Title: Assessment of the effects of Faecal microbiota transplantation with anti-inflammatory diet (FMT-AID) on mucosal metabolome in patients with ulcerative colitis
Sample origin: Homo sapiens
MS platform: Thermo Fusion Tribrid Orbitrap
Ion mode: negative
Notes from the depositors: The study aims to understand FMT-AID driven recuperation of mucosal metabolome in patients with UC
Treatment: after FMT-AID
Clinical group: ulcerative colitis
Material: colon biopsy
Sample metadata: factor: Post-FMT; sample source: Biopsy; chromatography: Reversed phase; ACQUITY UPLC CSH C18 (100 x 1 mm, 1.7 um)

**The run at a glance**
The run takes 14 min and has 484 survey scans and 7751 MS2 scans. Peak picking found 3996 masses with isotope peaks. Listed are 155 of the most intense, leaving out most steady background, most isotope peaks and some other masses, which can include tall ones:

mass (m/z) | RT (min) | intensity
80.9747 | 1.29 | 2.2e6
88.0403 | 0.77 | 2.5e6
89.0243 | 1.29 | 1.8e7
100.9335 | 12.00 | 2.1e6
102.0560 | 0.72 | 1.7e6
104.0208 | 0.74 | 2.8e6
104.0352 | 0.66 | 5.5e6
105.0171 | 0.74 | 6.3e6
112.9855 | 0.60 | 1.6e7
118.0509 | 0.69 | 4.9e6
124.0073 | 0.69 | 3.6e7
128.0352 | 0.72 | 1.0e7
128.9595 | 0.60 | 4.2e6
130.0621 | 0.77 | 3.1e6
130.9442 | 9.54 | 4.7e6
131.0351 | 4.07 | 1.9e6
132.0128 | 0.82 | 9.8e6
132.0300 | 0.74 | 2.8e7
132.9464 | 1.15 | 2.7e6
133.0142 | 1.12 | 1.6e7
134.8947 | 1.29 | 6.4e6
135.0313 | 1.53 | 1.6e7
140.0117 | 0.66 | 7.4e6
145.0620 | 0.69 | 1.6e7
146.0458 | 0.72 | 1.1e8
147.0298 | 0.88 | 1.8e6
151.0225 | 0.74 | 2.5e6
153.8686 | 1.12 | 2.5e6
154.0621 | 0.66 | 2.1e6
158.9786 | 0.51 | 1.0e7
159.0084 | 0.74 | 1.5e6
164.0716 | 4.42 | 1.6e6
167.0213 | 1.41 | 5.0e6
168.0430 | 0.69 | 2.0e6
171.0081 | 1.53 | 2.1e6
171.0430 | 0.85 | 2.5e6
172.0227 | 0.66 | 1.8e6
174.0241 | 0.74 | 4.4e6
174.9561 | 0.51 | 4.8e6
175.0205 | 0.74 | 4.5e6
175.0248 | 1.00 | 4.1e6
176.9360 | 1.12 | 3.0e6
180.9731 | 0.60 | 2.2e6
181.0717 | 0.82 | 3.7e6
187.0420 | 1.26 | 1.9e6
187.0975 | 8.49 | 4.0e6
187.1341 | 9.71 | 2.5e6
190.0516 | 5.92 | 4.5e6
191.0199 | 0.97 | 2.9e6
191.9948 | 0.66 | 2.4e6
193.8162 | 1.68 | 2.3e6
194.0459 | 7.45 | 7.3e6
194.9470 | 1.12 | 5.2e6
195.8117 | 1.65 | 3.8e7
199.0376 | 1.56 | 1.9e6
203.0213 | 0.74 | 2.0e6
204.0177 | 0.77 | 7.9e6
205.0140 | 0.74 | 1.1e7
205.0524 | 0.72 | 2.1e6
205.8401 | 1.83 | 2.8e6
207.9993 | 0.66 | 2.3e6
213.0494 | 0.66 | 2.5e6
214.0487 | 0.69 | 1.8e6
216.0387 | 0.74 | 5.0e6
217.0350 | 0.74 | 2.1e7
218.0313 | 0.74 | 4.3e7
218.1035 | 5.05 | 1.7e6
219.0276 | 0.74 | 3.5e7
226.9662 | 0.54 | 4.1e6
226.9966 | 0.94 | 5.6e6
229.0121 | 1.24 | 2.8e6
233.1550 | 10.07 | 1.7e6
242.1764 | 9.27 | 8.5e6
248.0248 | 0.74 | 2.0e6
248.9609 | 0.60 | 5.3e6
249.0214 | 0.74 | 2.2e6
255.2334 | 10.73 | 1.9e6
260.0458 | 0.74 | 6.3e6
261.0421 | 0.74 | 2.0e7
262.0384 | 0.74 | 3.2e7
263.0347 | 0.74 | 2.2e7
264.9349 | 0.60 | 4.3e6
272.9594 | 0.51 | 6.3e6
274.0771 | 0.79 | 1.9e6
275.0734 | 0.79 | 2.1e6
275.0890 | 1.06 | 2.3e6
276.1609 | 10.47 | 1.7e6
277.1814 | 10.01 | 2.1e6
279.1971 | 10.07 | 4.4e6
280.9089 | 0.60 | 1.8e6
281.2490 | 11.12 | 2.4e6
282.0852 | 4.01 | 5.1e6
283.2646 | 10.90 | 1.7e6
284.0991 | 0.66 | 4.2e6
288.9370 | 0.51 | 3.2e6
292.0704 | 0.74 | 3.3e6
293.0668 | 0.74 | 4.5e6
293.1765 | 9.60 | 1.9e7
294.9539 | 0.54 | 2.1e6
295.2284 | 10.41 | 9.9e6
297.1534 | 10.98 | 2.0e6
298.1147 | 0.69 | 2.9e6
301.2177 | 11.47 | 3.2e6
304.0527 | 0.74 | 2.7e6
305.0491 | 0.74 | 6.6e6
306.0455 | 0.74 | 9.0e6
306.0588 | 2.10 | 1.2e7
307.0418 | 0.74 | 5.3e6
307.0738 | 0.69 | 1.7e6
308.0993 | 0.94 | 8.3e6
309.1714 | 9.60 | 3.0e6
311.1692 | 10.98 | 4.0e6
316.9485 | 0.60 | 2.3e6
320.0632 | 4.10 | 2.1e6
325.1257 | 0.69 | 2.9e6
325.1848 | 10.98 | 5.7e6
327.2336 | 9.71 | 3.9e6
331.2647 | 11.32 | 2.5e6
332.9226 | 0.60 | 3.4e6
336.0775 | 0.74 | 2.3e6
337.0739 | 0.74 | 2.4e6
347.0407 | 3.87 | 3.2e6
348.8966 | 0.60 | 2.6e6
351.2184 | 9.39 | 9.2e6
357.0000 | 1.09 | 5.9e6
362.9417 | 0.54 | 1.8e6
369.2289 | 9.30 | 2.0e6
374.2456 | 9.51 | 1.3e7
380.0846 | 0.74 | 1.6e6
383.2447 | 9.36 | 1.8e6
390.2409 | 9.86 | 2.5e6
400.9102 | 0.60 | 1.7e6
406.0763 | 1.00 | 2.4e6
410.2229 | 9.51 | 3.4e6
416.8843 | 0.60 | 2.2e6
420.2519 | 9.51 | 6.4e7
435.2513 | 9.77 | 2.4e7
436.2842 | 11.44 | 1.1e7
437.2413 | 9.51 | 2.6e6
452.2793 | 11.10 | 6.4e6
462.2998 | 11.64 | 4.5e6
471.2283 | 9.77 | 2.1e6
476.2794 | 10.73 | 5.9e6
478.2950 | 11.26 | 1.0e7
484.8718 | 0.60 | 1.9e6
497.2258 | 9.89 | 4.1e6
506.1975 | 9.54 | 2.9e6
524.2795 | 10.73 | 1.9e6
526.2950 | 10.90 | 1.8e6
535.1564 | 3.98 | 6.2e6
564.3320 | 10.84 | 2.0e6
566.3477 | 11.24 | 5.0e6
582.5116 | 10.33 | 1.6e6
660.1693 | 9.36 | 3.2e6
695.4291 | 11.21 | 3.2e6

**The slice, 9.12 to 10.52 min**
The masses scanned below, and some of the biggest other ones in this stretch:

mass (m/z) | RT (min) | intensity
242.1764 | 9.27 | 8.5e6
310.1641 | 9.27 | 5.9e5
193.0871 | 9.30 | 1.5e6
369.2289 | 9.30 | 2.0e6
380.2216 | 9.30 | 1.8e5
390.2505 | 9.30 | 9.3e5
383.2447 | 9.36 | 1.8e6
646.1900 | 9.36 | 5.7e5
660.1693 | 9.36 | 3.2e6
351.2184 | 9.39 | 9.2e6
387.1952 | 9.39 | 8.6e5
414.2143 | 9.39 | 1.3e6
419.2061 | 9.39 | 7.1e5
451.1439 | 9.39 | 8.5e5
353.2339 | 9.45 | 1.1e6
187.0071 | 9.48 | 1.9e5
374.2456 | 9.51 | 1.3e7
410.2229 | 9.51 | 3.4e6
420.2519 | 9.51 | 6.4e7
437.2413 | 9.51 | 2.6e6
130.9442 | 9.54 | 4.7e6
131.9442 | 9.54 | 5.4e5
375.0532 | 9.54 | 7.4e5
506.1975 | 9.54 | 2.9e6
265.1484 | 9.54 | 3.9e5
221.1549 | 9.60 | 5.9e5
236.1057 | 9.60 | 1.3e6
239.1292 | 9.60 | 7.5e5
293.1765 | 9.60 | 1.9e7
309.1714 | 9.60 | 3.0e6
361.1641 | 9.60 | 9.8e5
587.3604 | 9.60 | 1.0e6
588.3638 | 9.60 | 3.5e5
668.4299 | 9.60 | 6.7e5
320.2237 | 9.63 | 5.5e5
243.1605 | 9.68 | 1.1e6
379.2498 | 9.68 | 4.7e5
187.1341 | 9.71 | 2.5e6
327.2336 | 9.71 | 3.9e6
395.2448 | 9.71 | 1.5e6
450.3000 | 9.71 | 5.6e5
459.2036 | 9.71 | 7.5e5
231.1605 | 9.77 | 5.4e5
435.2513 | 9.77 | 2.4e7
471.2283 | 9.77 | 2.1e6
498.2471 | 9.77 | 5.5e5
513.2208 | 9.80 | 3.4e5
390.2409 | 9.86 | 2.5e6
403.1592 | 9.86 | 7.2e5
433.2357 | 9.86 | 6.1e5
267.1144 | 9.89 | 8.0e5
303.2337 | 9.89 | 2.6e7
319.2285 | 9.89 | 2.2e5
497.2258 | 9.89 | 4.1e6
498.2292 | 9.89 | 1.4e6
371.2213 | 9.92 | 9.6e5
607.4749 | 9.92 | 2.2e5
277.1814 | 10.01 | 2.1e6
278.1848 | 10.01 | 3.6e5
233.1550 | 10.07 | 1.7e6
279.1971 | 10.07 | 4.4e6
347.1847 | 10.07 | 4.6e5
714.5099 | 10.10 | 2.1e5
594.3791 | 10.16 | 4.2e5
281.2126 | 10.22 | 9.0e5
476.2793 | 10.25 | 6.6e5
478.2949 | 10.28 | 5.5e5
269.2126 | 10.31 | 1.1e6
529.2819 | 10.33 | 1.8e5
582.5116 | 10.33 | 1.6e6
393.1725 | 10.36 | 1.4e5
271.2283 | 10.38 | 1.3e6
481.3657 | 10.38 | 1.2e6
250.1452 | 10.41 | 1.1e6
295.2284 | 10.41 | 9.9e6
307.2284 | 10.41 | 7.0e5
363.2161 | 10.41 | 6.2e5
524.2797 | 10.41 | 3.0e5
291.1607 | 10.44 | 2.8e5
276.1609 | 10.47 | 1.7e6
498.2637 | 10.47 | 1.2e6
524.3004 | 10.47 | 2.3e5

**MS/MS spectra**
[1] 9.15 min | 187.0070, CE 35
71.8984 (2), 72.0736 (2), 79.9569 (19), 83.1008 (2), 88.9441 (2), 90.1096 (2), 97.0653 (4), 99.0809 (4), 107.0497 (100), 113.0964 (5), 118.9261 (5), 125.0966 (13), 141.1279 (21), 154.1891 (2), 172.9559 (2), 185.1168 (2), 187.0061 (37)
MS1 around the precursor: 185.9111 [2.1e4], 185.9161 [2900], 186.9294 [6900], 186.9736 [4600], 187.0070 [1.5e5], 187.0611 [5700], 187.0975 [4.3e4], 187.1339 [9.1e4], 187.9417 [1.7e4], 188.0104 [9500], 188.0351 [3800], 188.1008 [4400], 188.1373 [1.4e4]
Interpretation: Ion C7H7O4S-, likely [M-H]- of C7H8O4S; structure open. A better scan would help confirm this. (p = 0.90) The spectrum may be mixed.
Peak assignments:
  107.0497: C7H7O- (loss of SO3)
  187.0061: precursor
Chance of each structure for C7H8O4S [M-H]-:
  p-Cresol sulfate, Cc1ccc(OS(=O)(=O)O)cc1: 0.25
  (3-methylphenyl) hydrogen sulfate, Cc1cccc(OS(=O)(=O)O)c1: 0.08
  o-cresol sulfate, Cc1ccccc1OS(=O)(=O)O: 0.06
  not listed: 0.61

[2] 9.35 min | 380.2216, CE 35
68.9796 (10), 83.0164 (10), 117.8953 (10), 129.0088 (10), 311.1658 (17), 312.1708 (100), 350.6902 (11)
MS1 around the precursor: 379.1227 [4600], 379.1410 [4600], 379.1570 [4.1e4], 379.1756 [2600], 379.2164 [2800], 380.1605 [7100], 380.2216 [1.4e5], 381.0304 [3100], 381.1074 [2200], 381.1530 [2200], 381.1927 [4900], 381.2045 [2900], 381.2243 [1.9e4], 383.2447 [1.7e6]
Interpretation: Ranked ion formulas (unconfirmed): C18H35ClNO5-, score 0.26.

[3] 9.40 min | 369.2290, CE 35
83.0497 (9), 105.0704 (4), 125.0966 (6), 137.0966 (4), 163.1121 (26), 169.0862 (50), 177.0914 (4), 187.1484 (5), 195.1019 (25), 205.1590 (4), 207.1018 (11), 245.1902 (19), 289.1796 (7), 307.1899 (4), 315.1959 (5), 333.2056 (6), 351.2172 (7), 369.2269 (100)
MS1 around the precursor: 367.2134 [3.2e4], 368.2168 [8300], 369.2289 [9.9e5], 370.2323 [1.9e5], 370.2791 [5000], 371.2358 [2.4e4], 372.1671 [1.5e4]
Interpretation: Composition C20H33O6-; not identified further. (p = 1.00). Class: Fatty Acyls.
Peak assignments:
  83.0497: C5H7O-
  105.0704: C8H9-
  125.0966: C8H13O-
  137.0966: C9H13O-
  163.1121: C11H15O-
  169.0862: C9H13O3-
  177.0914: C11H13O2-
  187.1484: C14H19-
  195.1019: C11H15O3-
  205.1590: C14H21O-
  207.1018: C12H15O3-
  245.1902: C17H25O-
  289.1796: C18H25O3-
  307.1899: C18H27O4- (loss of C2H6O2)
  315.1959: C20H27O3- (loss of 3 H2O)
  333.2056: C20H29O4- (loss of 2 H2O)
  351.2172: C20H31O5- (loss of H2O)
  369.2269: precursor

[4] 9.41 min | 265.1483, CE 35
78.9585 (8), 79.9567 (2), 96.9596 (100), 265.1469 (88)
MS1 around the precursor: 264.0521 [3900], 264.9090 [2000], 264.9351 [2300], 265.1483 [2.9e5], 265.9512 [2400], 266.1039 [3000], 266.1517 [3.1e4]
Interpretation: [M-H]- of C12H26O4S: Dodecyl sulfate, CCCCCCCCCCCCOS(=O)(=O)O, or an isomer much like it. (p = 0.91). Class: Organic sulfuric acids and derivatives.
Peak assignments:
  96.9596: HO4S-
  265.1469: precursor

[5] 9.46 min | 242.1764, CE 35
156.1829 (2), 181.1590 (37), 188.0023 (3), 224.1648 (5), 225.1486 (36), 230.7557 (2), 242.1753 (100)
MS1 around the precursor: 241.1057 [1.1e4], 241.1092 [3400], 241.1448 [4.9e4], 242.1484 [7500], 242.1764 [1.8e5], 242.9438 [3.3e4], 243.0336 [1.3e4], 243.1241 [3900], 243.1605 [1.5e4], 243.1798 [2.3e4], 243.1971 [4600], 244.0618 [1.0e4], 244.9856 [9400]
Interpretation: Ion C13H24NO3-, likely [M-H]- of C13H25NO3; structure open. (p = 0.99).
Peak assignments:
  181.1590: C12H21O- (loss of CH3NO2)
  224.1648: C13H22NO2- (loss of H2O)
  225.1486: C13H21O3- (loss of NH3)
  242.1753: precursor
Chance of each structure for C13H25NO3 [M-H]-:
  13-amino-13-oxotridecanoic acid, NC(=O)CCCCCCCCCCCC(=O)O (in silico): 0.17
  not listed: 0.83

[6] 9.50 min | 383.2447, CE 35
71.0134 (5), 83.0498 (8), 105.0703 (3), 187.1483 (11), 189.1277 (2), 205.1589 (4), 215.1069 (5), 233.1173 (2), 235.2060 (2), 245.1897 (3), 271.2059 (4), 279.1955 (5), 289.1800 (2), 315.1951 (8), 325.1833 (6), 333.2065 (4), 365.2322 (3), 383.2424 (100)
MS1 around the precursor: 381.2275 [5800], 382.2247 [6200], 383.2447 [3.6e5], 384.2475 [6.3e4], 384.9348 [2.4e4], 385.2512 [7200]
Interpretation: Ion C21H35O6-, likely [M-H]- of C21H36O6; structure open. (p = 0.94). Class: Fatty Acyls.
Peak assignments:
  71.0134: C3H3O2-
  83.0498: C5H7O-
  105.0703: C8H9-
  187.1483: C14H19-
  189.1277: C13H17O-
  205.1589: C14H21O-
  235.2060: C16H27O-
  245.1897: C17H25O-
  271.2059: C19H27O-
  279.1955: C17H27O3-
  289.1800: C18H25O3-
  315.1951: C20H27O3-
  333.2065: C20H29O4-
  365.2322: C21H33O5- (loss of H2O)
  383.2424: precursor

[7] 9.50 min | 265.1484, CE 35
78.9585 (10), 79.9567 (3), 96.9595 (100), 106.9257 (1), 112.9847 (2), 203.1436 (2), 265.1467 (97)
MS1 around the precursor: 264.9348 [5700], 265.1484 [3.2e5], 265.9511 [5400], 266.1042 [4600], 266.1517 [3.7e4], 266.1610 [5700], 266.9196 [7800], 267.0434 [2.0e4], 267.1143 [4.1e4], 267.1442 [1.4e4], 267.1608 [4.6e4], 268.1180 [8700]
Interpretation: [M-H]- of C12H26O4S: Dodecyl sulfate, CCCCCCCCCCCCOS(=O)(=O)O, or an isomer much like it. (p = 0.91). Class: Organic sulfuric acids and derivatives.
Peak assignments:
  96.9595: HO4S-
  265.1467: precursor

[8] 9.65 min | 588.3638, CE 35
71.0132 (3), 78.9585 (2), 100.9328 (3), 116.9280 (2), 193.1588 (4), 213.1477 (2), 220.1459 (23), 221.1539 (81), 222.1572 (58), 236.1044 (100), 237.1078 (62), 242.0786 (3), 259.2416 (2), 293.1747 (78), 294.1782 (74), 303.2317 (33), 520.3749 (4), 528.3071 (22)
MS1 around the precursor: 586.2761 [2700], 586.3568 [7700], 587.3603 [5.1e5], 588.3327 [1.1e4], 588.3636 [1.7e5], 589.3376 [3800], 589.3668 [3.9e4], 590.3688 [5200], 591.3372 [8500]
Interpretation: Tentative composition C34H51O8-. What was isolated is the M+1 isotope of that ion. (p = 0.76)

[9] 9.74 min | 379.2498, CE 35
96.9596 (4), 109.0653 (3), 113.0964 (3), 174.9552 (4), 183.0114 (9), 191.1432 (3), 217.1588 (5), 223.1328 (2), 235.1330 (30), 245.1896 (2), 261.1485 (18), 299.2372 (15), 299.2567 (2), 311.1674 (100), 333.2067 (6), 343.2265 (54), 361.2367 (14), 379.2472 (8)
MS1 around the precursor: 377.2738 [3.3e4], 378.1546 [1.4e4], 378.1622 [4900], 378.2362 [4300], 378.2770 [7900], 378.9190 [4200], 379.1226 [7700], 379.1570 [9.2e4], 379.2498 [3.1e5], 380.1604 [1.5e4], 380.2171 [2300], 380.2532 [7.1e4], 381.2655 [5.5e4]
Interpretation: Ion C22H35O5-, likely [M-H]- of C22H36O5; structure open. (p = 0.98). Class: Fatty Acyls.
Peak assignments:
  217.1588: C15H21O-
  235.1330: C14H19O3-
  261.1485: C16H21O3-
  299.2372: C21H31O- (loss of CH4O4)
  333.2067: C20H29O4- (loss of C2H6O)
  343.2265: C22H31O3- (loss of 2 H2O)
  361.2367: C22H33O4- (loss of H2O)
  379.2472: precursor
Chance of each structure for C22H36O5 [M-H]-:
  1a,1b-dihomo-PGE2 (LMFA03010155), CCCCCC(O)C=CC1C(O)CC(=O)C1CC=CCCCCCC(=O)O: 0.08
  Dihomo-PGI2, CCCCCC(O)C=CC1C(O)CC2OC(=CCCCCCC(=O)O)CC21: 0.05
  not listed: 0.87

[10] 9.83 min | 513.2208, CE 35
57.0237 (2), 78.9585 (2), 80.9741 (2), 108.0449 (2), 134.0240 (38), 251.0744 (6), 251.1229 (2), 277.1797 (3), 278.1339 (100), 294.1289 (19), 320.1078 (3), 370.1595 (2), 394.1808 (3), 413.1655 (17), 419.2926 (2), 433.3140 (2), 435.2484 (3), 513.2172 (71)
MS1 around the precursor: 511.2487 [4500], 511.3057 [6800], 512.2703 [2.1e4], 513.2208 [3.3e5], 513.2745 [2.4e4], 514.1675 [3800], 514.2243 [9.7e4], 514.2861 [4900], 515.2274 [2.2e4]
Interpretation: [M-H]- of C31H31FN2O4; a weak lead is CC(C)c1c(C(=O)Nc2ccccc2)c(-c2ccccc2)c(-c2ccc(F)cc2)n1CCC(O)CC(=O)O or something close to it. (p = 0.51).
Peak assignments:
  134.0240: C7H4NO2-
  278.1339: C19H17FN-
  294.1289: C19H17FNO-
  513.2172: precursor

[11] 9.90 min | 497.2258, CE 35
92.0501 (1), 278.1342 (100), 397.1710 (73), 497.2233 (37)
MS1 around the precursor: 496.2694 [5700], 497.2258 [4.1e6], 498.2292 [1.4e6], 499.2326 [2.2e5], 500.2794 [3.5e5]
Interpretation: Ion C31H30FN2O3-, likely [M-H]- of C31H31FN2O3; structure open. (p = 0.78).
Peak assignments:
  278.1342: C19H17FN-
  397.1710: C26H22FN2O-
  497.2233: precursor
Chance of each structure for C31H31FN2O3 [M-H]-:
  CCOC(=O)CCn1c(-c2ccc(F)cc2)c(-c2ccccc2)c(C(=O)Nc2ccccc2)c1C(C)C: 0.13
  CC(C)c1c(C(=O)Nc2ccccc2)c(-c2ccccc2)c(-c2ccc(F)cc2)n1CCCCC(=O)O: 0.05
  not listed: 0.82

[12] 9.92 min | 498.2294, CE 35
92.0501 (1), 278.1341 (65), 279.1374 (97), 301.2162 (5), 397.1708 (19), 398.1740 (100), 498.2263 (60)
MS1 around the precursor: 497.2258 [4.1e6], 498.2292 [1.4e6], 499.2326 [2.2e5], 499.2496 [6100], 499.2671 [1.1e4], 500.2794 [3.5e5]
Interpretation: Ion C31H30FN2O3-, likely [M-H]- of C31H31FN2O3; structure open. (p = 0.73) Class: Pyrroles. What was isolated is the M+1 isotope of that ion.

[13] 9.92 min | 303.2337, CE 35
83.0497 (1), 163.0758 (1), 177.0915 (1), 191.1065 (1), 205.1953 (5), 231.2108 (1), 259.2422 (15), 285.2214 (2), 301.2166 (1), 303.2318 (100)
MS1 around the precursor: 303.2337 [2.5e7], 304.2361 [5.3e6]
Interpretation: Tentative: FA 20:4 (C20H32O2, [M-H]-). The chain is known only by its carbons and double bonds. Belongs to fatty acid.
Peak assignments:
  83.0497: C5H7O-
  163.0758: C10H11O2-
  177.0915: C11H13O2-
  191.1065: C12H15O2-
  205.1953: C15H25- (loss of C5H6O2)
  231.2108: C17H27- (loss of C3H4O2)
  259.2422: C19H31- (loss of CO2)
  285.2214: C20H29O- (loss of H2O)
  303.2318: precursor

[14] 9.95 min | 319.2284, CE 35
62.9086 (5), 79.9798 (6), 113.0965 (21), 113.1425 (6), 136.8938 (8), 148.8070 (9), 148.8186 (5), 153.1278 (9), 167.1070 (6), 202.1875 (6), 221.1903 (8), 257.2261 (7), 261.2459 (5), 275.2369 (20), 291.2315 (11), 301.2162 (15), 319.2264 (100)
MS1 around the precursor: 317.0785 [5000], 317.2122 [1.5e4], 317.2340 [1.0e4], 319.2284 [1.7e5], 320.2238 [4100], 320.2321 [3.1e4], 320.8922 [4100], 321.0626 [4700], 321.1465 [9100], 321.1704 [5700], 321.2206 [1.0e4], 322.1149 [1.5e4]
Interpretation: Ion C20H31O3-, likely [M-H]- of C20H32O3; structure open. (p = 0.95).
Peak assignments:
  113.0965: C7H13O-
  153.1278: C10H17O-
  167.1070: C10H15O2-
  221.1903: C15H25O- (loss of C5H6O2)
  257.2261: C19H29- (loss of CH2O3)
  275.2369: C19H31O- (loss of CO2)
  291.2315: C19H31O2- (loss of CO)
  301.2162: C20H29O2- (loss of H2O)
  319.2264: precursor

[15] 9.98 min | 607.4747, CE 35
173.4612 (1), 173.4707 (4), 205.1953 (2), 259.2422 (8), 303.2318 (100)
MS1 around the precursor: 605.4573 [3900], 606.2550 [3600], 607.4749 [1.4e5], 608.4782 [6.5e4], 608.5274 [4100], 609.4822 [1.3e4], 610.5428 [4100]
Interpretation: Elutes with scan 13, and together they fit one molecule, C20H32O2, as [M-H]- there and [2M-H]- here. That would make the ion C40H63O4-.
Peak assignments:
  259.2422: C19H31-
  303.2318: C20H31O2-

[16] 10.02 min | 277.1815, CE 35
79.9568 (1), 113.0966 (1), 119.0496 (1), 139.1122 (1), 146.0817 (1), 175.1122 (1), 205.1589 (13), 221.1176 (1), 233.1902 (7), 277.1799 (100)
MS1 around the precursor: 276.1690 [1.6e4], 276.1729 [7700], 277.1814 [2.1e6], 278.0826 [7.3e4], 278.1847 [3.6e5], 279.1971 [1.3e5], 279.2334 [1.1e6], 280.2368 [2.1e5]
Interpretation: Composition C17H25O3-; not identified further. (p = 1.00).
Peak assignments:
  113.0966: C7H13O-
  119.0496: C8H7O-
  139.1122: C9H15O-
  175.1122: C12H15O-
  205.1589: C14H21O- (loss of C3H4O2)
  221.1176: C13H17O3- (loss of C4H8)
  233.1902: C16H25O- (loss of CO2)
  277.1799: precursor

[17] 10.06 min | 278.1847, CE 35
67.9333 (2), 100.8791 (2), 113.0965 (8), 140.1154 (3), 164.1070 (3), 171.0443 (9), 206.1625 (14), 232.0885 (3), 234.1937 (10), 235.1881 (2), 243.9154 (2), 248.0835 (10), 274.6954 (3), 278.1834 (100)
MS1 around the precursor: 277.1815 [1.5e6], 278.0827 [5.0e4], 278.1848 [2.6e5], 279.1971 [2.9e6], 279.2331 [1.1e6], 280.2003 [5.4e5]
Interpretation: Composition C17H25O3-; not identified further. What was isolated is the M+1 isotope of that ion.

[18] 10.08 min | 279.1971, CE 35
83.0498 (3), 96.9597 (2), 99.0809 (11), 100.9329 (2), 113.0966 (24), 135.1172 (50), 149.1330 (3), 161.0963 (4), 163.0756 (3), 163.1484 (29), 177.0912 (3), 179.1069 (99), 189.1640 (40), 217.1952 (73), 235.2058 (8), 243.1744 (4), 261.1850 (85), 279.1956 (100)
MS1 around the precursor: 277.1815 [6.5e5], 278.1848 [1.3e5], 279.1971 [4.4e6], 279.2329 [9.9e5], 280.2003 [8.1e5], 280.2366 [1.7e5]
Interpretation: [M-H]- of FA 17:3;O, C17H28O3; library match, given at the level the spectrum supports.
Peak assignments:
  113.0966: C7H13O-
  135.1172: C10H15-
  163.1484: C12H19-
  179.1069: C11H15O2-
  189.1640: C14H21- (loss of C3H6O3)
  217.1952: C16H25- (loss of CH2O3)
  235.2058: C16H27O- (loss of CO2)
  261.1850: C17H25O2- (loss of H2O)
  279.1956: precursor

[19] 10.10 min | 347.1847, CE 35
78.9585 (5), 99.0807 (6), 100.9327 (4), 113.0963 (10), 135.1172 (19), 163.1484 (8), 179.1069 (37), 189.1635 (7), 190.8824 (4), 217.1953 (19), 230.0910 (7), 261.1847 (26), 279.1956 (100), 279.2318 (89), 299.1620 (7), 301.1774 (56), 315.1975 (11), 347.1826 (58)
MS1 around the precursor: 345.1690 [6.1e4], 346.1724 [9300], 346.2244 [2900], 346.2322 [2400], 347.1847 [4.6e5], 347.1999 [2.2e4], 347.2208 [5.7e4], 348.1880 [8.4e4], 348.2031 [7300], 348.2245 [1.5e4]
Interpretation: Elutes with scan 18, and together they fit one molecule, C17H28O3, as [M-H]- there and [M-H+HCOONa]- here. That would make the ion C18H28NaO5-.
Peak assignments:
  99.0807: C6H11O-
  113.0963: C7H13O-
  135.1172: C10H15-
  163.1484: C12H19-
  179.1069: C11H15O2-
  189.1635: C14H21-
  217.1953: C16H25-
  261.1847: C17H25O2- (loss of CH3NaO3)
  279.1956: C17H27O3- (loss of CHNaO2)
  299.1620: C17H24NaO3- (loss of CH4O2)
  301.1774: C17H26NaO3- (loss of CH2O2)
  347.1826: precursor

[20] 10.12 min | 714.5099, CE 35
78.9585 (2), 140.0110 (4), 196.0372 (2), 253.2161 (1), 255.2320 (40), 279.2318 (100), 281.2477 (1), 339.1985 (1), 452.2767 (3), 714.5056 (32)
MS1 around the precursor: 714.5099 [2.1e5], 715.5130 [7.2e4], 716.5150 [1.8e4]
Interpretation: PE 16:0_18:2, C39H74NO8P, [M-H]-; phosphatidylethanolamine by its class-specific fragments. Double-bond positions are not determined.
Peak assignments:
  255.2320: C16H31O2-
  279.2318: C18H31O2-
  714.5056: precursor

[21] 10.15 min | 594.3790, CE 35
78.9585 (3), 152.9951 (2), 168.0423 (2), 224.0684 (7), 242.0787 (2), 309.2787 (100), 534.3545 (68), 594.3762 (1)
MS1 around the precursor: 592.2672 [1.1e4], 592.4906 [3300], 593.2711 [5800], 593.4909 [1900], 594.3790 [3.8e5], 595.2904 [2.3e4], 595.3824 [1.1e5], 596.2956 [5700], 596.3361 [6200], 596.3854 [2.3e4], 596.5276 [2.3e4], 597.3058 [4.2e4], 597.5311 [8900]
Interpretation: Level 3: LPC 20:1 | C28H56NO7P | [M+HCOO]-.
Peak assignments:
  224.0684: C7H15NO5P-
  309.2787: C20H37O2-
  534.3545: C27H53NO7P- (loss of C2H4O2)
  594.3762: precursor

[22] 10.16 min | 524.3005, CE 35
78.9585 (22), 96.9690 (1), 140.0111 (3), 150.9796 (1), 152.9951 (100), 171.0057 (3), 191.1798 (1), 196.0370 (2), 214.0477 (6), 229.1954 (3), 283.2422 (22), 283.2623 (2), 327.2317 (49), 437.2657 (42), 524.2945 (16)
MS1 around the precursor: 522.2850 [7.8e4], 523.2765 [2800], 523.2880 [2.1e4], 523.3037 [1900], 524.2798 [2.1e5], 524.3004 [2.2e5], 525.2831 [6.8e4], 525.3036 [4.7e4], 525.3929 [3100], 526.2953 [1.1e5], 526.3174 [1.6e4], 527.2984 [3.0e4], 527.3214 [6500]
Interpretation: C24H48NO9P, [M-H]-: LPS 18:0 or an isomer (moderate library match).
Peak assignments:
  78.9585: O3P-
  152.9951: C3H6O5P-
  171.0057: C3H8O6P-
  283.2623: C18H35O2-
  437.2657: C21H42O7P- (loss of C3H5NO2)
  524.2945: precursor

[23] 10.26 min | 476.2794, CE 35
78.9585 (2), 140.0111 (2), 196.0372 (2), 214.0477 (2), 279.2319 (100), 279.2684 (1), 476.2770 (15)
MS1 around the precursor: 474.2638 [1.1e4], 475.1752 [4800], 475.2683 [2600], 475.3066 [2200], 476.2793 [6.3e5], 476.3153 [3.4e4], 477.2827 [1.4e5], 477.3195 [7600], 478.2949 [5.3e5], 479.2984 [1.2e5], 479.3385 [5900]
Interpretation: [M-H]- of LPE 18:2, C23H44NO7P (rule-based lipid annotation).
Peak assignments:
  279.2319: C18H31O2-
  476.2770: precursor

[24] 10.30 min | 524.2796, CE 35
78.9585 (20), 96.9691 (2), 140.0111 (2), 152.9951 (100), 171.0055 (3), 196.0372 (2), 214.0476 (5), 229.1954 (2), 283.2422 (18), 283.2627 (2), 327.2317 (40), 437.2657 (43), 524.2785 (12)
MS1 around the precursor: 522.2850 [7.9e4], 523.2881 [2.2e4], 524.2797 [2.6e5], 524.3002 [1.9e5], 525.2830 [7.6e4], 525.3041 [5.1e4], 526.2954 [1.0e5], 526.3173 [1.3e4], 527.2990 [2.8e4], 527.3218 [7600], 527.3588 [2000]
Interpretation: [M-H]- of LPE 22:6, C27H44NO7P (rule-based lipid annotation). The chain is known only by its carbons and double bonds.
Peak assignments:
  78.9585: O3P-
  152.9951: C3H6O5P-
  214.0476: C5H13NO6P-
  283.2422: C21H31-
  327.2317: C22H31O2-
  524.2785: precursor

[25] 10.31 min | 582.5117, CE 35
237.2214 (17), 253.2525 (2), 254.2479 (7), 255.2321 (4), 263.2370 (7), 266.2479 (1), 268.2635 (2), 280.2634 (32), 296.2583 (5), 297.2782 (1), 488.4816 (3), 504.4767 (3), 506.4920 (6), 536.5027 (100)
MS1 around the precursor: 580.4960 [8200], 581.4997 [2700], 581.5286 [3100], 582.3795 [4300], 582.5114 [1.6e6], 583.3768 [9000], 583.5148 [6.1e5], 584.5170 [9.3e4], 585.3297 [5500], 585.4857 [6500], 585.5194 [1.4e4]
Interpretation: Probably Cer 34:1;O2, C34H67NO3, as [M+HCOO]-. (p = 0.88).
Peak assignments:
  237.2214: C16H29O-
  254.2479: C16H32NO-
  255.2321: C16H31O2-
  263.2370: C18H31O-
  280.2634: C18H34NO-
  296.2583: C18H34NO2-
  506.4920: C33H64NO2- (loss of C2H4O3)
  536.5027: C34H66NO3- (loss of CH2O2)

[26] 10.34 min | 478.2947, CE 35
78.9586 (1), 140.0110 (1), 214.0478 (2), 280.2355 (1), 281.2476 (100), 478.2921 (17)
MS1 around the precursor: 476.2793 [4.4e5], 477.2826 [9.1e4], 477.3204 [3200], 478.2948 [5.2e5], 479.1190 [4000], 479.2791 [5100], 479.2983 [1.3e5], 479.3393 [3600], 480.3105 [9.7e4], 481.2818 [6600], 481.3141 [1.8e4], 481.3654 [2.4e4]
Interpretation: Level 3: LPE 18:1 | C23H46NO7P | [M-H]-.
Peak assignments:
  281.2476: C18H33O2-
  478.2921: precursor

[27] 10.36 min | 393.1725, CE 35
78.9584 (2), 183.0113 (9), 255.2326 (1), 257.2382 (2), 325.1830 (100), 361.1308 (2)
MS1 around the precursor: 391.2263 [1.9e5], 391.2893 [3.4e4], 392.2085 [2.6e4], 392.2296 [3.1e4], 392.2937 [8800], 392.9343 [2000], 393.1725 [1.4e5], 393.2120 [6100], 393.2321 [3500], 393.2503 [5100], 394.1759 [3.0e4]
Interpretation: [M-H+HCOONa]- of C18H30O3S; a weak lead is 4-dodecan-6-ylbenzenesulfonic acid, CCCCCCC(CCCCC)c1ccc(S(=O)(=O)O)cc1 or something close to it. This ion alone may not settle the call. (p = 0.51).
Peak assignments:
  183.0113: C8H7O3S-
  325.1830: C18H29O3S- (loss of CHNaO2)

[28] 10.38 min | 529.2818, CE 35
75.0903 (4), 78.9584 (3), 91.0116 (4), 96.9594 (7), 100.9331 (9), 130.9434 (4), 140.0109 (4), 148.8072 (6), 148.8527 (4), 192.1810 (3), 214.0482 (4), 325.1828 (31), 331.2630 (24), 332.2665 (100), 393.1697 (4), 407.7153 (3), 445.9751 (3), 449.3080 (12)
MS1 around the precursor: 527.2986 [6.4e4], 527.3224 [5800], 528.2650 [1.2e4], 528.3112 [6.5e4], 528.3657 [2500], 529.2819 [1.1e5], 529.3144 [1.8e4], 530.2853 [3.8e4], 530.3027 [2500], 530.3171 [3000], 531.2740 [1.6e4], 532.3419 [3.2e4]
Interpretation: Not annotated.

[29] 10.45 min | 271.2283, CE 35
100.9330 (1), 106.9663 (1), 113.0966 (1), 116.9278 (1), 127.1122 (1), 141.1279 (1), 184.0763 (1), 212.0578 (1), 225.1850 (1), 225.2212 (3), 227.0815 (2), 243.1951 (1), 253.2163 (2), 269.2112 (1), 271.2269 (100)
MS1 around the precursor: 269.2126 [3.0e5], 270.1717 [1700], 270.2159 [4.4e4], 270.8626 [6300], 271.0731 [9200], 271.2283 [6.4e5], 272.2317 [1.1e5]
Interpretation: Composition C16H31O3-; not identified further. (p = 1.00). Class: Fatty Acyls.
Peak assignments:
  113.0966: C7H13O-
  127.1122: C8H15O-
  141.1279: C9H17O-
  225.1850: C14H25O2- (loss of C2H6O)
  225.2212: C15H29O- (loss of CH2O2)
  243.1951: C14H27O3- (loss of C2H4)
  253.2163: C16H29O2- (loss of H2O)
  271.2269: precursor

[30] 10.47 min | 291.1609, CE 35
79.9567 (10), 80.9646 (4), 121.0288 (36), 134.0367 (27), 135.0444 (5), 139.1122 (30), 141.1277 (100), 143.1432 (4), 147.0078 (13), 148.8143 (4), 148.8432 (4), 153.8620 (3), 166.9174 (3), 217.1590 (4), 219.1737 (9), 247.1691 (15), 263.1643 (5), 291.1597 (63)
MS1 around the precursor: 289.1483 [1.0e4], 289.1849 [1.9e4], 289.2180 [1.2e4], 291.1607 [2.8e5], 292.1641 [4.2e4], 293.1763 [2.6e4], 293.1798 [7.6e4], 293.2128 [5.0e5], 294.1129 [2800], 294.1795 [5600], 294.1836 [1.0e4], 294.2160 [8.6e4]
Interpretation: Composition C17H23O4-; not identified further. (p = 1.00).
Peak assignments:
  121.0288: C7H5O2-
  134.0367: C8H6O2-•
  135.0444: C8H7O2-
  139.1122: C9H15O-
  141.1277: C9H17O-
  143.1432: C9H19O-
  217.1590: C15H21O- (loss of C2H2O3)
  219.1737: C15H23O- (loss of C2O3)
  247.1691: C16H23O2- (loss of CO2)
  263.1643: C16H23O3- (loss of CO)
  291.1597: precursor

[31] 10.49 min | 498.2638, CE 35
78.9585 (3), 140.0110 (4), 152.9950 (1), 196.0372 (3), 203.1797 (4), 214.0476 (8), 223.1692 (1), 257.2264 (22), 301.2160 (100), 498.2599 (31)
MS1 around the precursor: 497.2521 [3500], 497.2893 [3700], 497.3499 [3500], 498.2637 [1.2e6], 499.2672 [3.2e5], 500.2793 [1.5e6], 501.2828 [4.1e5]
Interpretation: LPE 20:5, C25H42NO7P, [M-H]-; lysophosphatidylethanolamine by its class-specific fragments. The chain is known only by its carbons and double bonds.
Peak assignments:
  203.1797: C15H23-
  214.0476: C5H13NO6P-
  257.2264: C19H29-
  301.2160: C20H29O2-
  498.2599: precursor

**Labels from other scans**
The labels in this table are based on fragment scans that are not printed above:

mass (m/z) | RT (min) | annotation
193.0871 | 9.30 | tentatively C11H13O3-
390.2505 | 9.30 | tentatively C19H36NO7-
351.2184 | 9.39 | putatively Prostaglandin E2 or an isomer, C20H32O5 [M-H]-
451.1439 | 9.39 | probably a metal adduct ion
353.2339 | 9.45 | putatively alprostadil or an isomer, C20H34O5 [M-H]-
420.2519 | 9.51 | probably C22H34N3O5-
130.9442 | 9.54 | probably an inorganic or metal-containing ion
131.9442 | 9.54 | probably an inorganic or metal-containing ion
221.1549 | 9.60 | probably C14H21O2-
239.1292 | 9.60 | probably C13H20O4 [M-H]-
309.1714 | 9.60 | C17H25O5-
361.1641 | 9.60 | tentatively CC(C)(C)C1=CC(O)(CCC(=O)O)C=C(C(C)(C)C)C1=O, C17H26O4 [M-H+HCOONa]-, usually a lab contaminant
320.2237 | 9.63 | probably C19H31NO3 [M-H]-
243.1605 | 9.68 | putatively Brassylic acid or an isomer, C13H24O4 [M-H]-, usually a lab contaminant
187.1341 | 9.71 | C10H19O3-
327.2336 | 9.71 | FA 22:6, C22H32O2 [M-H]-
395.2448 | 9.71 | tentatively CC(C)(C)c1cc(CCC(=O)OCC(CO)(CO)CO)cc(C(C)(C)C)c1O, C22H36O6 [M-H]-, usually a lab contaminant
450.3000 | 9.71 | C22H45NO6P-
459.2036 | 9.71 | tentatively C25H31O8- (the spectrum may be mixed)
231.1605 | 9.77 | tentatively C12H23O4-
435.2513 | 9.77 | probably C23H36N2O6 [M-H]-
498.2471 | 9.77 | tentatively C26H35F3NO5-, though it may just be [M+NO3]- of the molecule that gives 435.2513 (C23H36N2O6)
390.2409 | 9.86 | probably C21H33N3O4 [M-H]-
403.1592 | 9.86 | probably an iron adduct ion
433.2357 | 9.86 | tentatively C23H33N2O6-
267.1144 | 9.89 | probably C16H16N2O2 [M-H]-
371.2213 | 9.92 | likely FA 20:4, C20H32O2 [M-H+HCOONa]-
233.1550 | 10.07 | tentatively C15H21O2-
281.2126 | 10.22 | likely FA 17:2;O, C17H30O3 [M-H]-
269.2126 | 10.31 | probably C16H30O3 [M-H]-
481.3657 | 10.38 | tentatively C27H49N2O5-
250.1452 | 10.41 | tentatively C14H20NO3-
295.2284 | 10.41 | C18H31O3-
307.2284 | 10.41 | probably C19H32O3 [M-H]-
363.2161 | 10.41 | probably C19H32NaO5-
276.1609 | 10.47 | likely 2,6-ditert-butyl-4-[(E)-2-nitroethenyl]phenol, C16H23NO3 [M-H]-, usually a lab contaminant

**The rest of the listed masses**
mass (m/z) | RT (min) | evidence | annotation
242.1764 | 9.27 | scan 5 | probably C13H25NO3 [M-H]-
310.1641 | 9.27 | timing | probably [M-H+HCOONa]- of the molecule that gives 242.1764 (C13H25NO3)
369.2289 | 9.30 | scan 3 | C20H33O6-
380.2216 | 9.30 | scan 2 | not assigned
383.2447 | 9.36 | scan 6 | probably C21H36O6 [M-H]-
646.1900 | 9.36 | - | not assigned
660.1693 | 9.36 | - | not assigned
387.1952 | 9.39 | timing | probably [M+Cl]- of the molecule that gives 351.2184 (putatively Prostaglandin E2 or an isomer)
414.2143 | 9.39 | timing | probably [M+NO3]- of the molecule that gives 351.2184 (putatively Prostaglandin E2 or an isomer)
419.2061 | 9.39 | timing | probably [M-H+HCOONa]- of the molecule that gives 351.2184 (putatively Prostaglandin E2 or an isomer)
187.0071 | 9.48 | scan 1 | probably C7H8O4S [M-H]- (the spectrum may be mixed)
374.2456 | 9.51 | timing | probably [M-H]- of the molecule that gives 420.2519 (C21H33N3O3)
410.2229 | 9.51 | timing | probably [M+Cl]- of the molecule that gives 420.2519 (C21H33N3O3)
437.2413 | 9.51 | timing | probably [M+NO3]- of the molecule that gives 420.2519 (C21H33N3O3)
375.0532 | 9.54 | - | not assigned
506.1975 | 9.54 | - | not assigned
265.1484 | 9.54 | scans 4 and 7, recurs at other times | Dodecyl sulfate or an isomer, C12H26O4S [M-H]-, usually a lab contaminant (perhaps background, or a peak's tail)
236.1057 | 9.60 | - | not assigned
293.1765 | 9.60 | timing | probably [M-H]- of the molecule that gives 361.1641 (tentatively CC(C)(C)C1=CC(O)(CCC(=O)O)C=C(C(C)(C)C)C1=O), usually a lab contaminant
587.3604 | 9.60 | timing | probably [2M-H]- of the molecule that gives 361.1641 (tentatively CC(C)(C)C1=CC(O)(CCC(=O)O)C=C(C(C)(C)C)C1=O), usually a lab contaminant
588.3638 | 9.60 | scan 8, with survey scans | probably an isotope peak of 587.3604
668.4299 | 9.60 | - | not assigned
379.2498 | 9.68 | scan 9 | probably C22H36O5 [M-H]-
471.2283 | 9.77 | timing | probably [M+Cl]- of the molecule that gives 435.2513 (C23H36N2O6)
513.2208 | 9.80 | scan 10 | tentatively CC(C)c1c(C(=O)Nc2ccccc2)c(-c2ccccc2)c(-c2ccc(F)cc2)n1CCC(O)CC(=O)O or an isomer, C31H31FN2O4 [M-H]-
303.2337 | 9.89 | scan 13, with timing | probably [M-H]- of the molecule that gives 371.2213 (likely FA 20:4)
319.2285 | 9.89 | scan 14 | probably C20H32O3 [M-H]-
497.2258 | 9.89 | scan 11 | probably C31H31FN2O3 [M-H]-
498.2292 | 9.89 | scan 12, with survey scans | probably an isotope peak of 497.2258
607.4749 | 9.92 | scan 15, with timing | probably [2M-H]- of the molecule that gives 371.2213 (likely FA 20:4)
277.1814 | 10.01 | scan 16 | C17H25O3-
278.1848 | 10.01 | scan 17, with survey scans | probably an isotope peak of 277.1814
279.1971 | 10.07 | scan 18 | putatively FA 17:3;O, C17H28O3 [M-H]-
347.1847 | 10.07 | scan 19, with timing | probably [M-H+HCOONa]- of the molecule that gives 279.1971 (putatively FA 17:3;O)
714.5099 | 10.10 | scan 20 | PE 16:0_18:2, C39H74NO8P [M-H]-
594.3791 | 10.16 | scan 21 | LPC 20:1, C28H56NO7P [M+HCOO]-
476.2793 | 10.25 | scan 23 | LPE 18:2, C23H44NO7P [M-H]-
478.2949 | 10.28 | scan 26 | LPE 18:1, C23H46NO7P [M-H]-
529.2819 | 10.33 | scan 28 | not assigned
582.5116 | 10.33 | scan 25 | likely Cer 34:1;O2, C34H67NO3 [M+HCOO]-
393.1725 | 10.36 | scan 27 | tentatively 4-dodecan-6-ylbenzenesulfonic acid or an isomer, C18H30O3S [M-H+HCOONa]-, usually a lab contaminant
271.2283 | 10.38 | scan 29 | C16H31O3-
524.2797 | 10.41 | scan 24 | LPE 22:6, C27H44NO7P [M-H]-
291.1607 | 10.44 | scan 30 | C17H23O4-
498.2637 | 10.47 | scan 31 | LPE 20:5, C25H42NO7P [M-H]-
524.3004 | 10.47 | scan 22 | tentatively LPS 18:0 or an isomer, C24H48NO9P [M-H]-

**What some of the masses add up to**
- At 9.27 min, 2 masses probably come from one molecule, C13H25NO3: 242.1764 [M-H]- and 310.1641 [M-H+HCOONa]-.
- At 9.39 min, 4 masses probably come from one molecule, putatively Prostaglandin E2 or an isomer (C20H32O5): 351.2184 [M-H]-, 387.1952 [M+Cl]-, 414.2143 [M+NO3]- and 419.2061 [M-H+HCOONa]-.
- At 9.51 min, 4 masses probably come from one molecule, C21H33N3O3: 420.2519 [M+HCOO]-, 374.2456 [M-H]-, 410.2229 [M+Cl]- and 437.2413 [M+NO3]-.
- At 9.60 min, 3 masses probably come from one molecule, tentatively CC(C)(C)C1=CC(O)(CCC(=O)O)C=C(C(C)(C)C)C1=O (C17H26O4), usually a lab contaminant: 361.1641 [M-H+HCOONa]-, 293.1765 [M-H]- and 587.3604 [2M-H]-.
- At 9.77 min, 2 masses probably come from one molecule, C23H36N2O6: 435.2513 [M-H]- and 471.2283 [M+Cl]-.
- At 9.92 min, 3 masses probably come from one molecule, likely FA 20:4 (C20H32O2): 371.2213 [M-H+HCOONa]-, 303.2337 [M-H]- and 607.4749 [2M-H]-.
- At 10.07 min, 2 masses probably come from one molecule, putatively FA 17:3;O (C17H28O3): 279.1971 [M-H]- and 347.1847 [M-H+HCOONa]-.